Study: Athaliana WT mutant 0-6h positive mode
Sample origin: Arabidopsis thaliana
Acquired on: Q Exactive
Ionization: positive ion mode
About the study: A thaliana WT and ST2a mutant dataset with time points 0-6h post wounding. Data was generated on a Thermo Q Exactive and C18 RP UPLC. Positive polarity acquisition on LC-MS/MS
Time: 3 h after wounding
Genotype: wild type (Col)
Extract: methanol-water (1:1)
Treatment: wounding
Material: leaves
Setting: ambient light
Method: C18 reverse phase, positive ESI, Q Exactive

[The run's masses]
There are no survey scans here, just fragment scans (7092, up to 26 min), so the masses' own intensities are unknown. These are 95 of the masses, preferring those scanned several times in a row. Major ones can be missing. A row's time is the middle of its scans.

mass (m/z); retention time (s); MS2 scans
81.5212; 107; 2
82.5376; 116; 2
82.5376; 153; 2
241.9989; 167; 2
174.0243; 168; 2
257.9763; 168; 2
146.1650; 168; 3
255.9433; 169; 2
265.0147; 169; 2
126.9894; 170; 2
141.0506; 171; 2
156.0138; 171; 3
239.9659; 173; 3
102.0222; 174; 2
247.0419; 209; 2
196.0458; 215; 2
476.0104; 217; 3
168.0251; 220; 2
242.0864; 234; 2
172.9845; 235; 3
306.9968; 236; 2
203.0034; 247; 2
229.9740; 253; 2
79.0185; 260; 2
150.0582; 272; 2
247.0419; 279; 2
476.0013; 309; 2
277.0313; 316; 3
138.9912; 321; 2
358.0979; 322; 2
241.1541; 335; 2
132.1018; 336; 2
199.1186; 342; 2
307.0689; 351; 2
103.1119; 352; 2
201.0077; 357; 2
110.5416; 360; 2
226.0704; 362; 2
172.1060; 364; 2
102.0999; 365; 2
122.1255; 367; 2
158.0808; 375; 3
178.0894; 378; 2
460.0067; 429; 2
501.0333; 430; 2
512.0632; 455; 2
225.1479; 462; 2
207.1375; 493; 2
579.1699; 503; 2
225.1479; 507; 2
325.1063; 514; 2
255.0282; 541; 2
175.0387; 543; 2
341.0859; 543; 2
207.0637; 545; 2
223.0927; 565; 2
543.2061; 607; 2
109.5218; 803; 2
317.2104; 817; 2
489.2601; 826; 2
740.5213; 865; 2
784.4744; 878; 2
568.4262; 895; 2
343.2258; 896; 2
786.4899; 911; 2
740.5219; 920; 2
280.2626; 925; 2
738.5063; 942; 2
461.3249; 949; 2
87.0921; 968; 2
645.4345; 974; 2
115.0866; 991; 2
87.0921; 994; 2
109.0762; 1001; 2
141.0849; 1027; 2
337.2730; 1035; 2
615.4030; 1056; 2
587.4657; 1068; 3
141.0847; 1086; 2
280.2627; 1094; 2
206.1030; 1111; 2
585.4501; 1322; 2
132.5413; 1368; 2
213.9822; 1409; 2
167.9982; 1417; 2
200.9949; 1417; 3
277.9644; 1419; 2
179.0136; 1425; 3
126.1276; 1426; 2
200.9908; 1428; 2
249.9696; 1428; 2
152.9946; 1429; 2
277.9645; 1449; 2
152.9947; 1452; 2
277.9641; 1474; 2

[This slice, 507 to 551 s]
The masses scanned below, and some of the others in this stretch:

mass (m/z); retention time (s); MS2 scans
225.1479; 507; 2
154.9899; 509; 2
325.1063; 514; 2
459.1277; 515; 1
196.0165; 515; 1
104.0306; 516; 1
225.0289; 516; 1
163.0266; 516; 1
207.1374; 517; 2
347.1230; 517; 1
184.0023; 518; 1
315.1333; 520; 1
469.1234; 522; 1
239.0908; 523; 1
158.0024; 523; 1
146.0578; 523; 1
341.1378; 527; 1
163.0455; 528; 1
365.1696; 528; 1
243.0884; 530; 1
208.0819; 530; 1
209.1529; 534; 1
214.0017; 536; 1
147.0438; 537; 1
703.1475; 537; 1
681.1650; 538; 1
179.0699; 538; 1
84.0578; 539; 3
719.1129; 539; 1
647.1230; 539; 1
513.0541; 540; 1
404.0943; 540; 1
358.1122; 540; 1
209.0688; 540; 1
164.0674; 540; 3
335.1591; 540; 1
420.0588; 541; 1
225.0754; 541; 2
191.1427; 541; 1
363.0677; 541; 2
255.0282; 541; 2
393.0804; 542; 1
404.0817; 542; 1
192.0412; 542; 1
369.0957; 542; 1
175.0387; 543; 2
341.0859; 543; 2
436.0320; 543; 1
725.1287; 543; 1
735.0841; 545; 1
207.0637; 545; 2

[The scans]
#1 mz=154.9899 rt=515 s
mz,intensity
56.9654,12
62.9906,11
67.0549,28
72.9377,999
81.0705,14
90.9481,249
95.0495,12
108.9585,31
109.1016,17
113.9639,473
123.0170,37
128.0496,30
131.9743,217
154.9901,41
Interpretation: Likely inorganic or metal-containing ion.

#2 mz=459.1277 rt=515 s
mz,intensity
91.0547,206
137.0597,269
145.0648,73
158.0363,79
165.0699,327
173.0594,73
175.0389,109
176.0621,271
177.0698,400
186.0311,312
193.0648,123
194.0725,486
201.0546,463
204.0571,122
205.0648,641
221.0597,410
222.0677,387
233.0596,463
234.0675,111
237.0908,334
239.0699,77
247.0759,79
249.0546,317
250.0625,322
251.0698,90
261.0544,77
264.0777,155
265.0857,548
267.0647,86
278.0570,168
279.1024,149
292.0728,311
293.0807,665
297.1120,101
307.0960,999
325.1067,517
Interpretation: Ion C23H23O10+, likely [M+H]+ of C23H22O10; structure open.
Peak assignments:
- 91.0547 C7H7+
- 137.0597 C8H9O2+
- 145.0648 C10H9O+
- 165.0699 C13H9+
- 173.0594 C11H9O2+
- 175.0389 C10H7O3+
- 176.0621 C14H8+•
- 177.0698 C14H9+
- 186.0311 C11H6O3+•
- 193.0648 C14H9O+
- 194.0725 C14H10O+•
- 201.0546 C12H9O3+
- 204.0571 C15H8O+•
- 205.0648 C15H9O+
- 221.0597 C15H9O2+
- 222.0677 C15H10O2+•
- 233.0596 C16H9O2+
- 234.0675 C16H10O2+•
- 237.0908 C16H13O2+
- 247.0759 C17H11O2+
- 249.0546 C16H9O3+
- 250.0625 C16H10O3+•
- 261.0544 C17H9O3+
- 265.0857 C17H13O3+
- 279.1024 C18H15O3+
- 292.0728 C18H12O4+•
- 293.0807 C18H13O4+
- 297.1120 C18H17O4+

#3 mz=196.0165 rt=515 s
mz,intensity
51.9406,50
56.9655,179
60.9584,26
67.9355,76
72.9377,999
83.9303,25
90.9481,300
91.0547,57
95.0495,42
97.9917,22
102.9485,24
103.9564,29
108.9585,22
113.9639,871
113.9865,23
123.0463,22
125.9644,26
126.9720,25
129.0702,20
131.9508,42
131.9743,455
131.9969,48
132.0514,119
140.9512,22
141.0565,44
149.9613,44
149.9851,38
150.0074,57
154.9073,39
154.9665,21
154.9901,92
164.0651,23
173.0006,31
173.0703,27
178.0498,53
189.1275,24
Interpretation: Likely inorganic or metal-containing ion.

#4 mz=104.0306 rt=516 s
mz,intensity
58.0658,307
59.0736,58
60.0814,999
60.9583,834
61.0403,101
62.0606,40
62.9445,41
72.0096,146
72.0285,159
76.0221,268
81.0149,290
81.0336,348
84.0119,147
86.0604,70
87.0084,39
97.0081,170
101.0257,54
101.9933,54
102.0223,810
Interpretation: No formula scored well. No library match.

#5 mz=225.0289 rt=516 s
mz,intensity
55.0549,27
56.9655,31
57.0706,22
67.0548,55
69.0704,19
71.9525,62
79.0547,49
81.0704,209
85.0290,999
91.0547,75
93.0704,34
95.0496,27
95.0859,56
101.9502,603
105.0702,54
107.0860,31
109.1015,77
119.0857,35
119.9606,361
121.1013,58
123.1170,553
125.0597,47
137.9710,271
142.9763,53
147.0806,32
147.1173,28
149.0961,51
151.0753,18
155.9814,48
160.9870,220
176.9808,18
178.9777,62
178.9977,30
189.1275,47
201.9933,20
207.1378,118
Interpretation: Likely inorganic or metal-containing ion. This scan alone may not settle the call.

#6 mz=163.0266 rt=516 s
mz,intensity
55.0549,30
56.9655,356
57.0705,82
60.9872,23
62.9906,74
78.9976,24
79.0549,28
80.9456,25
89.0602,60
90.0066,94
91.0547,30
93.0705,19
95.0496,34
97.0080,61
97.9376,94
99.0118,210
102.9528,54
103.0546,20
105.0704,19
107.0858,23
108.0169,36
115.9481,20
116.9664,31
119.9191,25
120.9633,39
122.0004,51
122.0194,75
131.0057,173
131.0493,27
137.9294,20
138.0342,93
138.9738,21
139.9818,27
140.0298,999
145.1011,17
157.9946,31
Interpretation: Mass differences fit CH2O2 + H2O to 99.0118. No formula scored well. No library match.

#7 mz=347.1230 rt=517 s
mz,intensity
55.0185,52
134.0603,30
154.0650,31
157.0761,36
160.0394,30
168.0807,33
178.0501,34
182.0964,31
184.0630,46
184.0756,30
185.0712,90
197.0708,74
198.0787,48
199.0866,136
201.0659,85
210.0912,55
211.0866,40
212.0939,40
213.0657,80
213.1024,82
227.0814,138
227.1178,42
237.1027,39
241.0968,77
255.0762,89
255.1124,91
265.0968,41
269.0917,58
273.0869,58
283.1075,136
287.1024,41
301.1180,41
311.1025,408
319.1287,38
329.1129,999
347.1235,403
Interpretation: Ion C17H19N2O6+, likely [M+H]+ of C17H18N2O6; structure open.
Peak assignments:
- 55.0185 C3H3O+
- 185.0712 C11H9N2O+
- 197.0708 C12H9N2O+
- 199.0866 C12H11N2O+
- 201.0659 C11H9N2O2+
- 210.0912 C14H12NO+
- 213.0657 C12H9N2O2+
- 213.1024 C13H13N2O+
- 227.0814 C13H11N2O2+
- 227.1178 C14H15N2O+
- 255.0762 C14H11N2O3+
- 273.0869 C14H13N2O4+
- 283.1075 C16H15N2O3+
- 287.1024 C15H15N2O4+
- 301.1180 C16H17N2O4+
- 311.1025 C17H15N2O4+
- 329.1129 C17H17N2O5+
- 347.1235 precursor

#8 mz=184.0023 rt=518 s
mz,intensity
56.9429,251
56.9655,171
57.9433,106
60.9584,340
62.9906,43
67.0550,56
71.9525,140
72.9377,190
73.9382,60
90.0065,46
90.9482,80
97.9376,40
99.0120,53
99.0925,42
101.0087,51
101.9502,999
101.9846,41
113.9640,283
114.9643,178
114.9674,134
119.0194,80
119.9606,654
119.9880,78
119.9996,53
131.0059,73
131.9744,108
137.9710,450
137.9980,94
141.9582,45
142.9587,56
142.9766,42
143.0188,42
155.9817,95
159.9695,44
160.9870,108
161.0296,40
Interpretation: Likely inorganic or metal-containing ion.

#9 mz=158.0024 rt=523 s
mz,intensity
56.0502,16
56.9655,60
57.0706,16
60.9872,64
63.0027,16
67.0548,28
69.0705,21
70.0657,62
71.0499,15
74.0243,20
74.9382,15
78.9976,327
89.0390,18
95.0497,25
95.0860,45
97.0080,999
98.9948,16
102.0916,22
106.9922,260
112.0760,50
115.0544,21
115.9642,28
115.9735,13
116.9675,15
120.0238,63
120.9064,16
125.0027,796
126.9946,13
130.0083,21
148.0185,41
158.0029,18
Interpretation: No formula scored well. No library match.

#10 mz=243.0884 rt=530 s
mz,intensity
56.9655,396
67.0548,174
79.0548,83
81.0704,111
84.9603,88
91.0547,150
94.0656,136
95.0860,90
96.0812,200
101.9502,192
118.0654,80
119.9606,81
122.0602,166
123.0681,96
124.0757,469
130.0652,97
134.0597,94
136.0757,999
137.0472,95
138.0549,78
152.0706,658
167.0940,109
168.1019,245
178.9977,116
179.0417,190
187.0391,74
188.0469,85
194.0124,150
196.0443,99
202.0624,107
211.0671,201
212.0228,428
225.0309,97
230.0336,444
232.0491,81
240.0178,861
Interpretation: By mass alone: 130.0652 C9H8N+, 122.0602 C7H8NO+, 118.0654 C8H8N+, 96.0812 C6H10N+, 95.0860 C7H11+, 94.0656 C6H8N+, 91.0547 C7H7+, 81.0704 C6H9+, 79.0548 C6H7+, 67.0548 C5H7+. Commonly read as 91.0547 (benzyl or tropylium), though other structures fit. No formula scored well. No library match.

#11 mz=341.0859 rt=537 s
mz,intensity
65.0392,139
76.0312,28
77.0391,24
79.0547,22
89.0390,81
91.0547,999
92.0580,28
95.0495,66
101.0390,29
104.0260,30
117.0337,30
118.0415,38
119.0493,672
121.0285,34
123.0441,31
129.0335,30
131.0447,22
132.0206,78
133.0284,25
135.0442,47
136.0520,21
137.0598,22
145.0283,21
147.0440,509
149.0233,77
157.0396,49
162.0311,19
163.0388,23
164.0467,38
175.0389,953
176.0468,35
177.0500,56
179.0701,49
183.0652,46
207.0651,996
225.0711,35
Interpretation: [M+H]+, C15H16O9, COc1cc(C=CC(=O)OC(CC(=O)O)C(=O)O)cc(OC)c1O, Sinapoyl malate [level 2].
Peak assignments:
- 65.0392 C5H5+
- 89.0390 C7H5+
- 91.0547 C7H7+ benzyl/tropylium
- 101.0390 C8H5+
- 117.0337 C8H5O+
- 119.0493 C8H7O+
- 129.0335 C9H5O+
- 135.0442 C8H7O2+
- 147.0440 C9H7O2+ coumaroyl acylium
- 149.0233 C8H5O3+
- 175.0389 C10H7O3+
- 179.0701 C10H11O3+ (piece *C=Cc1cc(OC)c(O)c(OC)c1)
- 207.0651 C11H11O4+ (piece *C(=O)C=Cc1cc(OC)c(O)c(OC)c1)

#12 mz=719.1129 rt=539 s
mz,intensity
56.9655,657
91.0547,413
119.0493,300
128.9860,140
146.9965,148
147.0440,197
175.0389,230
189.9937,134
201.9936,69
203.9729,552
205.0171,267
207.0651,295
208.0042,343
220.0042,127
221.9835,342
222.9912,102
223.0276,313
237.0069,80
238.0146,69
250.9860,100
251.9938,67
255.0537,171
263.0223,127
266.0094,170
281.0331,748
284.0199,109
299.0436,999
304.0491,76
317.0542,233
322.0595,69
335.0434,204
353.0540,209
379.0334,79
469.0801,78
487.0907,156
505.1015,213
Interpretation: By mass alone: 91.0547 C7H7+. Commonly read as 91.0547 (benzyl or tropylium), though other structures fit. No formula scored well. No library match.

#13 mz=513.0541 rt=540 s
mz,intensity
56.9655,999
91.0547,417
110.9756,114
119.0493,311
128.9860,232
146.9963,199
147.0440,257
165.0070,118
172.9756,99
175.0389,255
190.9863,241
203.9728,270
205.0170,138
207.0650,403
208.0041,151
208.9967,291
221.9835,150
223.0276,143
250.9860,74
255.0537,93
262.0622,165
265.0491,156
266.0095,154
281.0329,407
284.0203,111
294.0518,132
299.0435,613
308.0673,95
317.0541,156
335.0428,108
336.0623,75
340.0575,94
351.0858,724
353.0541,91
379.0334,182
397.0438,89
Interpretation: Probably not a sample metabolite as such: calcium adduct ion, CaC18H18N4O10Na+.

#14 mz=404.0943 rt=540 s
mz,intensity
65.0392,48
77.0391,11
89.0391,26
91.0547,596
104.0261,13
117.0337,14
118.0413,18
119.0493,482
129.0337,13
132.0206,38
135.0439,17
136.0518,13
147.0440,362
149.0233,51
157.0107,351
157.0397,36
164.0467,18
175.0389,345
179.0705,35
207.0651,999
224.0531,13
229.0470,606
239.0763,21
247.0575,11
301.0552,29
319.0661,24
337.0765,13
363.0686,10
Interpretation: Tentative composition C17H19NNaO9+.
Peak assignments:
- 65.0392 C5H5+
- 91.0547 C7H7+
- 119.0493 C8H7O+
- 147.0440 C9H7O2+
- 149.0233 C8H5O3+
- 157.0107 C4H6NaO5+
- 175.0389 C10H7O3+
- 207.0651 C11H11O4+
- 229.0470 C11H10NaO4+

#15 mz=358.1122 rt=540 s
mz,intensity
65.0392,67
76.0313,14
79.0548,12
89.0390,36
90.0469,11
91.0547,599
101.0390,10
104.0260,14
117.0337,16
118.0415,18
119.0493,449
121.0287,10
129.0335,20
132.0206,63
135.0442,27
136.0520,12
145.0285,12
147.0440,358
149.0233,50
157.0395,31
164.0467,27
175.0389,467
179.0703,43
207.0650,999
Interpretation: Appears at about the same time as scan 11, and together they fit one molecule, C15H16O9, as [M+H]+ there and [M+NH4]+ here. Likely Sinapoyl malate, COc1cc(C=CC(=O)OC(CC(=O)O)C(=O)O)cc(OC)c1O or a close isomer (C15H16O9, [M+NH4]+).
Peak assignments:
- 65.0392 C5H5+
- 91.0547 C7H7+
- 119.0493 C8H7O+
- 147.0440 C9H7O2+
- 149.0233 C8H5O3+
- 175.0389 C10H7O3+
- 179.0703 C10H11O3+
- 207.0650 C11H11O4+
Structure candidates, most likely first:
- Sinapoyl malate, COc1cc(C=CC(=O)OC(CC(=O)O)C(=O)O)cc(OC)c1O as [M+NH4]+ 0.27
- COc1cc(C=CC(=O)OCCOCCO[N+](=O)[O-])cc(OC)c1O as [M+H]+ (in silico) 0.04
- something else 0.69

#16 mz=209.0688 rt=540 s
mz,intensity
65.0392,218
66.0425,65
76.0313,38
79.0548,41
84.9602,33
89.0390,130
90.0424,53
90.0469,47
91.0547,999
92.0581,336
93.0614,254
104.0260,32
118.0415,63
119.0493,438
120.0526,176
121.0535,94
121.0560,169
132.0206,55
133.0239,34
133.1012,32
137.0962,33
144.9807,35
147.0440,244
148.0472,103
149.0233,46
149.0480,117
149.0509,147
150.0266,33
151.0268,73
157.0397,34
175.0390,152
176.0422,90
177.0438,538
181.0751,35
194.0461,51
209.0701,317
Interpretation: Mass differences fit CH4O to 177.0438, C2H4O2 to 149.0480. By mass alone: 91.0547 C7H7+, 89.0390 C7H5+, 65.0392 C5H5+. Commonly read as 91.0547 (benzyl or tropylium), though other structures fit. No formula scored well. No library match.

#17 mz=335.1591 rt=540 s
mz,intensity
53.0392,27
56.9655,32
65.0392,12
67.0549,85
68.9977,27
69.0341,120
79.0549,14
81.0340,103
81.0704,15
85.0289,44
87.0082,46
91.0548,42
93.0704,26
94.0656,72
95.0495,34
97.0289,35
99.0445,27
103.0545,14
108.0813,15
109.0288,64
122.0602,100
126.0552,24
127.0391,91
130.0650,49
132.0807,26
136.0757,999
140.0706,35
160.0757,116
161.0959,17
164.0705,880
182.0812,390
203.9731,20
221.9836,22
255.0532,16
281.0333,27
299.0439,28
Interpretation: Candidate ion formulas, none certain: C17H23N2O5+, score 0.52. The first would be C17H22N2O5 as [M+H]+. Under C17H23N2O5+: assigned product ions: 182.0812 C9H12NO3+, 164.0705 C9H10NO2+, 160.0757 C10H10NO+, 136.0757 C8H10NO+, 130.0650 C9H8N+, 127.0391 C6H7O3+, 122.0602 C7H8NO+, 109.0288 C6H5O2+, 94.0656 C6H8N+, 91.0548 C7H7+, 87.0082 C3H3O3+, 85.0289 C4H5O2+, 81.0340 C5H5O+, 69.0341 C4H5O+, 67.0549 C5H7+. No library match.

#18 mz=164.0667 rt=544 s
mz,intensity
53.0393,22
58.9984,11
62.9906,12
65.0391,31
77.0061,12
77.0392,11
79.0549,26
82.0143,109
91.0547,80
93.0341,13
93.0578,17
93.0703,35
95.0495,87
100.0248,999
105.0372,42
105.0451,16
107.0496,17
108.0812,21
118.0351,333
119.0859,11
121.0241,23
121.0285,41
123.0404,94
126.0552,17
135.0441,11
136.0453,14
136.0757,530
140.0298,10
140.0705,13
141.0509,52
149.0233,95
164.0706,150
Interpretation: By mass alone: 95.0495 C6H7O+, 91.0547 C7H7+. No formula scored well. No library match.

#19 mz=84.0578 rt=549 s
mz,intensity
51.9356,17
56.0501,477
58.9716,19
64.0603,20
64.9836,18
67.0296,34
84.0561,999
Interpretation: By mass alone: 67.0296 C3H3N2+, 56.0501 C3H6N+. No formula scored well. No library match.

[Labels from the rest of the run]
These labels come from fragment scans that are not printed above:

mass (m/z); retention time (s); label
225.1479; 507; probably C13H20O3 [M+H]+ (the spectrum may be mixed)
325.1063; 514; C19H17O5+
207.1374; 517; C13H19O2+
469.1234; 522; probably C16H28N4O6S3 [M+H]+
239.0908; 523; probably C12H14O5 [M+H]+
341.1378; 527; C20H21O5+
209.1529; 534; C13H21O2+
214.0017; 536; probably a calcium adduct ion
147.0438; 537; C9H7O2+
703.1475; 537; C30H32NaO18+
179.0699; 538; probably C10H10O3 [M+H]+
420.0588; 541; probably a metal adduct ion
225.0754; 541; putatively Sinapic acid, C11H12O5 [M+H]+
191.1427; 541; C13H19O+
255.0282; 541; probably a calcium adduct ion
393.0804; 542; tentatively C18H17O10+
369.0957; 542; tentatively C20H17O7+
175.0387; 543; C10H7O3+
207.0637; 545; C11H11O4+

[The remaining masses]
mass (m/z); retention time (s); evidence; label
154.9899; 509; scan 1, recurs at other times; probably an inorganic or metal-containing ion (perhaps background, or a peak's tail)
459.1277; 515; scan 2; probably C23H22O10 [M+H]+
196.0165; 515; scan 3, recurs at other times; probably an inorganic or metal-containing ion (perhaps background, or a peak's tail)
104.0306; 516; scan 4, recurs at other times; not assigned (perhaps background, or a peak's tail)
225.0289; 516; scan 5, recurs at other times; probably an inorganic or metal-containing ion (perhaps background, or a peak's tail)
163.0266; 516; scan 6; not assigned
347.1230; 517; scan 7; probably C17H18N2O6 [M+H]+
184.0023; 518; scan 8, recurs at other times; probably an inorganic or metal-containing ion (perhaps background, or a peak's tail)
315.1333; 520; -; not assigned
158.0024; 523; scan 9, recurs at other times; not assigned (perhaps background, or a peak's tail)
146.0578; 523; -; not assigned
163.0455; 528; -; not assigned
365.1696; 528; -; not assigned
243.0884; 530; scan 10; not assigned
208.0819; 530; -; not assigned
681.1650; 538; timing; probably [2M+H]+ of the molecule that gives 341.0859 (putatively Sinapoyl malate)
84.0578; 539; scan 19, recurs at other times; not assigned (perhaps background, or a peak's tail)
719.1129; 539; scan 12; not assigned
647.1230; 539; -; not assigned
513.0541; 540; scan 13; probably a calcium adduct ion
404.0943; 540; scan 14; tentatively C17H19NNaO9+
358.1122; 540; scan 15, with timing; probably [M+NH4]+ of the molecule that gives 341.0859 (putatively Sinapoyl malate)
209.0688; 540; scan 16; not assigned
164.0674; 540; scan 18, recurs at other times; not assigned (perhaps background, or a peak's tail)
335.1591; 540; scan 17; not assigned
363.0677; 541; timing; probably [M+Na]+ of the molecule that gives 341.0859 (putatively Sinapoyl malate)
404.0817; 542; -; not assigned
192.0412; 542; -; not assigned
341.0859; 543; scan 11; putatively Sinapoyl malate, C15H16O9 [M+H]+
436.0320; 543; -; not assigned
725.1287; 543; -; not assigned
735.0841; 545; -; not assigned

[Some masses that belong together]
- At 543 s, 4 masses probably come from one molecule, putatively Sinapoyl malate (C15H16O9): 341.0859 [M+H]+, 363.0677 [M+Na]+, 358.1122 [M+NH4]+ and 681.1650 [2M+H]+.